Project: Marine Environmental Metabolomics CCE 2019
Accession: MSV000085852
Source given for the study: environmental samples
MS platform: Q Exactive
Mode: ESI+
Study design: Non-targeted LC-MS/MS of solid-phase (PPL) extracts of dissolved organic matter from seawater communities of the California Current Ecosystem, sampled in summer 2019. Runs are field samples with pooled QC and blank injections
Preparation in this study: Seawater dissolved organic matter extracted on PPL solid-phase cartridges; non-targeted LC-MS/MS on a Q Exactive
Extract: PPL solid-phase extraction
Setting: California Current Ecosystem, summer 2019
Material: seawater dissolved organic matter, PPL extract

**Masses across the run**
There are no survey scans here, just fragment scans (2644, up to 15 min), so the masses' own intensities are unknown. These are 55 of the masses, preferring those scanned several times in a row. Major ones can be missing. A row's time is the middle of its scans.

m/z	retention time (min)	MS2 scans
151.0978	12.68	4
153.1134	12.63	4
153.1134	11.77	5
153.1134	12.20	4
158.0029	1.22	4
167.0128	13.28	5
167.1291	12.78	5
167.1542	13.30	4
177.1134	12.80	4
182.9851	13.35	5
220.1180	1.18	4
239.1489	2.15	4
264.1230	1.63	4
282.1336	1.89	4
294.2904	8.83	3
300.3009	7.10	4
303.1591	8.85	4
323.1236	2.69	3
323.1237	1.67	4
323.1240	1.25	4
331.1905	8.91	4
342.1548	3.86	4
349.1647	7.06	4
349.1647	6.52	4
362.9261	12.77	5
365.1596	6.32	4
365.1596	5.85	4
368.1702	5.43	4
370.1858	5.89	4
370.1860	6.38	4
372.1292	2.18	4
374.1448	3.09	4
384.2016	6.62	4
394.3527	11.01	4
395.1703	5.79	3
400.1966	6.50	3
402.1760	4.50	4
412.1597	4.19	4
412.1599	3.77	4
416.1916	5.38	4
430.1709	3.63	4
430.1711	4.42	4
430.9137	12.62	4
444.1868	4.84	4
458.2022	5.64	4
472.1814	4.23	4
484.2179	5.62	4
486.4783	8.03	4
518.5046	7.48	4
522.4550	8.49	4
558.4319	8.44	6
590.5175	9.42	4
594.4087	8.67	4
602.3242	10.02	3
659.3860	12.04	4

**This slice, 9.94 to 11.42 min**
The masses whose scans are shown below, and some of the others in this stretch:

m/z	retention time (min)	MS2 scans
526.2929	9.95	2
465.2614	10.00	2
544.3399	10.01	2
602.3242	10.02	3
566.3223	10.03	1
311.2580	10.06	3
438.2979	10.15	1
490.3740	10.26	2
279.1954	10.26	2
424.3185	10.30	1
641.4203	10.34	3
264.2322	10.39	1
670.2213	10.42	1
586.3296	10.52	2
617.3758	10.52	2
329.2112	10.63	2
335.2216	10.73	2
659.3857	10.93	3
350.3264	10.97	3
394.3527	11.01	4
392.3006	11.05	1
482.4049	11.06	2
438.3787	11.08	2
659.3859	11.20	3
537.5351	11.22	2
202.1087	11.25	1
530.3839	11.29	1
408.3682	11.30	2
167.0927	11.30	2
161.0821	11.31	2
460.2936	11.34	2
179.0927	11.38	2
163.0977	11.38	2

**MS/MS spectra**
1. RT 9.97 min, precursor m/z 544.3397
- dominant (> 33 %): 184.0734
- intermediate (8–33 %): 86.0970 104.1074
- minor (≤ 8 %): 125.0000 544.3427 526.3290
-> Level 3: LPC 20:4 | C28H50NO7P | [M+H]+.
Peaks:
  544.3427: C28H51NO7P+ (precursor)
  184.0734: C5H15NO4P+
  125.0000: C2H6O4P+
  104.1074: C5H14NO+
  86.0970: C5H12N+

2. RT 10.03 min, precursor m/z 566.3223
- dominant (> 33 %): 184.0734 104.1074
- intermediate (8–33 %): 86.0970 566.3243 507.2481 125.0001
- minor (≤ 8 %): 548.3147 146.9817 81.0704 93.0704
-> Appears at about the same time as scan 1, and the two masses fit one molecule, C28H50NO7P, as [M+H]+ there and [M+Na]+ here. So this ion is probably C28H50NNaO7P+.
Peaks:
  566.3243: C28H50NNaO7P+ (precursor)
  104.1074: C5H14NO+
  86.0970: C5H12N+

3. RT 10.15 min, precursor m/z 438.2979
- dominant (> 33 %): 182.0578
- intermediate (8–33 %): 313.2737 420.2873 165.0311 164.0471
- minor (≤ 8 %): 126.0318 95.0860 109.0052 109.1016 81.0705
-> Likely formula C21H44NO6P ([M+H]+, ion C21H45NO6P+). (p = 0.93).
Peaks:
  182.0578: C5H13NO4P+
  165.0311: C5H10O4P+
  164.0471: C5H11NO3P+
  126.0318: C2H9NO3P+
  109.1016: C8H13+
  109.0052: C2H6O3P+
  95.0860: C7H11+
  81.0705: C6H9+

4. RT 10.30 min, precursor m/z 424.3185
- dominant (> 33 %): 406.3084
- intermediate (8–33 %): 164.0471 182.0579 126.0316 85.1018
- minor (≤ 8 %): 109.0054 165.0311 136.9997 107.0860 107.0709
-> Likely formula C21H46NO5P ([M+H]+, ion C21H47NO5P+). (p = 0.95).
Peaks:
  406.3084: C21H45NO4P+ (H2O lost)
  182.0579: C5H13NO4P+
  165.0311: C5H10O4P+
  164.0471: C5H11NO3P+
  126.0316: C2H9NO3P+
  109.0054: C2H6O3P+
  85.1018: C6H13+
Structure candidates for C21H46NO5P [M+H]+, most likely first:
  CCCCCCCCCCCCCCCCOCC(O)COP(=O)(O)CCN (in silico) (0.17)
  not listed (0.83)

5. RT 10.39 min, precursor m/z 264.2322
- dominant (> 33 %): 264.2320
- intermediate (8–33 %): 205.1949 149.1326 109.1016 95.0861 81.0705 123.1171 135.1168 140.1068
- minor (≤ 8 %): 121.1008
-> Likely formula C17H29NO ([M+H]+, ion C17H30NO+). (p = 0.90). Likely class: Prenol lipids.
Peaks:
  264.2320: C17H30NO+ (precursor)
  205.1949: C15H25+ (C2H5NO lost)
  149.1326: C11H17+
  140.1068: C8H14NO+
  135.1168: C10H15+
  123.1171: C9H15+
  109.1016: C8H13+
  95.0861: C7H11+
  81.0705: C6H9+
Structure candidates for C17H29NO [M+H]+, most likely first:
  N-[(2E,6E)-3,7,11-trimethyldodeca-2,6,10-trienyl]acetamide, CC(=O)NCC=C(C)CCC=C(C)CCC=C(C)C (0.41)
  not listed (0.59)

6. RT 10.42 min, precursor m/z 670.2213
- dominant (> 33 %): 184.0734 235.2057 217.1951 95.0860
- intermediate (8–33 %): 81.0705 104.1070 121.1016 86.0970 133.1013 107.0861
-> Small ions: 107.0861 C8H11+, 104.1070 C5H14NO+, 95.0860 C7H11+, 86.0970 C5H12N+, 81.0705 C6H9+. No formula scored well. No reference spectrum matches.

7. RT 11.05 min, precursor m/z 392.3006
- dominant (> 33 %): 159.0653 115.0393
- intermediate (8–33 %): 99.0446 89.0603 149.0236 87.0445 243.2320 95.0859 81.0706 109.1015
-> Likely formula C20H38O6 ([M+NH4]+, ion C20H42NO6+). (p = 0.91).
Peaks:
  243.2320: C15H31O2+
  159.0653: C7H11O4+
  115.0393: C5H7O3+
  109.1015: C8H13+
  99.0446: C5H7O2+
  95.0859: C7H11+
  89.0603: C4H9O2+
  87.0445: C4H7O2+
  81.0706: C6H9+

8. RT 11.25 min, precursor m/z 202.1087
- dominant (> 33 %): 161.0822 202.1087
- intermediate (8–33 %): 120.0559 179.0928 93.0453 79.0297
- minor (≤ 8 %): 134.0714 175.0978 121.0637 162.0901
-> Ion formula C10H12N5+; adduct and structure open. (p = 0.99).
Peaks:
  202.1087: C10H12N5+ (precursor)
  175.0978: C9H11N4+ (HCN lost)
  161.0822: C8H9N4+ (C2H3N lost)
  134.0714: C7H8N3+ (C3H4N2 lost)
  120.0559: C6H6N3+ (C4H6N2 lost)
  93.0453: C5H5N2+
  79.0297: C4H3N2+

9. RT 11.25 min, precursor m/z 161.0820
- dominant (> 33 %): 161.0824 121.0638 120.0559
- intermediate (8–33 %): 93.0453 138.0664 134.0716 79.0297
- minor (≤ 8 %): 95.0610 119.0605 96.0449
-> Ion formula C8H9N4+; adduct and structure open. (p = 1.00).
Peaks:
  161.0824: C8H9N4+ (precursor)
  134.0716: C7H8N3+ (HCN lost)
  121.0638: C6H7N3+•
  120.0559: C6H6N3+ (C2H3N lost)
  119.0605: C7H7N2+ (CH2N2 lost)
  95.0610: C5H7N2+ (C3H2N2 lost)
  93.0453: C5H5N2+ (C3H4N2 lost)
  79.0297: C4H3N2+ (C4H6N2 lost)

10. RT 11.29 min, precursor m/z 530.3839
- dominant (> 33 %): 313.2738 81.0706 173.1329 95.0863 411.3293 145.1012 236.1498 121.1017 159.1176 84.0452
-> Ion formula C32H52NO5+; adduct and structure open. (p = 0.93).
Peaks:
  313.2738: C19H37O3+
  236.1498: C10H22NO5+
  173.1329: C13H17+
  159.1176: C12H15+
  95.0863: C7H11+
  84.0452: C4H6NO+
  81.0706: C6H9+
Structure candidates for C32H51NO5 [M+H]+, most likely first:
  CC(C)CCCC(C)C1CCC2C3CC=C4CC(O)CC5(OC(=O)CCC(N)C(=O)O5)C4(C)C3CCC12C (0.17)
  not listed (0.83)

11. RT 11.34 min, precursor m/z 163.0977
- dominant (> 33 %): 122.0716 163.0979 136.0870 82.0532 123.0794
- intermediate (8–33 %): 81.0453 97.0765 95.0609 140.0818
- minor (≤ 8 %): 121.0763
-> Ion formula C8H11N4+; adduct and structure open. (p = 1.00).
Peaks:
  163.0979: C8H11N4+ (precursor)
  136.0870: C7H10N3+ (HCN lost)
  123.0794: C6H9N3+•
  122.0716: C6H8N3+ (C2H3N lost)
  121.0763: C7H9N2+ (CH2N2 lost)
  97.0765: C5H9N2+ (C3H2N2 lost)
  95.0609: C5H7N2+ (C3H4N2 lost)
  81.0453: C4H5N2+ (C4H6N2 lost)

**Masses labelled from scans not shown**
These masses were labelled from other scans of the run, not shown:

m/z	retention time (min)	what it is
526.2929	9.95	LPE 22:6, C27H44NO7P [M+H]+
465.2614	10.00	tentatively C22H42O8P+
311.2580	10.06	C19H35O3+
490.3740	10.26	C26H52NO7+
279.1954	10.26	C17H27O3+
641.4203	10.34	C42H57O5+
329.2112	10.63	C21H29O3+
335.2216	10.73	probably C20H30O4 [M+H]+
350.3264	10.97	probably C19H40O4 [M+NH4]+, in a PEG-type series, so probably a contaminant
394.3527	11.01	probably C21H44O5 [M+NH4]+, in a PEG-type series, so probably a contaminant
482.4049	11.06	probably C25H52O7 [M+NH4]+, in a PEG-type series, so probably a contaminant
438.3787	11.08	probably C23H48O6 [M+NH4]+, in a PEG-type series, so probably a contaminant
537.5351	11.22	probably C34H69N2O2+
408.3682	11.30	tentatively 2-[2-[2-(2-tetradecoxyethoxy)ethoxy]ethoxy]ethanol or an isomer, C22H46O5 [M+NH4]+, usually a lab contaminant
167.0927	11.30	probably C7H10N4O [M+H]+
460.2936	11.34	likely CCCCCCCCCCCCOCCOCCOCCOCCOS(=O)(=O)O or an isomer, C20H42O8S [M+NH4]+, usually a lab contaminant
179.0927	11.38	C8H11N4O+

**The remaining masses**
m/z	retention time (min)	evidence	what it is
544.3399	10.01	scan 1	LPC 20:4, C28H50NO7P [M+H]+
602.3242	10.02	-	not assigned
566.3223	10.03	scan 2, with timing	probably [M+Na]+ of the molecule that gives 544.3399 (LPC 20:4)
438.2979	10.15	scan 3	probably C21H44NO6P [M+H]+
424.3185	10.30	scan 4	probably C21H46NO5P [M+H]+
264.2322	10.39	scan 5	probably C17H29NO [M+H]+
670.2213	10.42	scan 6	not assigned
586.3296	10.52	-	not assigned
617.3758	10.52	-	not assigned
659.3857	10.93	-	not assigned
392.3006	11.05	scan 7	probably C20H38O6 [M+NH4]+
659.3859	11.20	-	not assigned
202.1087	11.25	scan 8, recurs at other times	C10H12N5+ (perhaps background, or a peak's tail)
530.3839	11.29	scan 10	C32H52NO5+
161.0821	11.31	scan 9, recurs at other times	C8H9N4+ (perhaps background, or a peak's tail)
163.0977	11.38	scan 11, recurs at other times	C8H11N4+ (perhaps background, or a peak's tail)

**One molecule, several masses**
- At 10.01 min, 2 masses probably come from one molecule, LPC 20:4 (C28H50NO7P): 544.3399 [M+H]+ and 566.3223 [M+Na]+.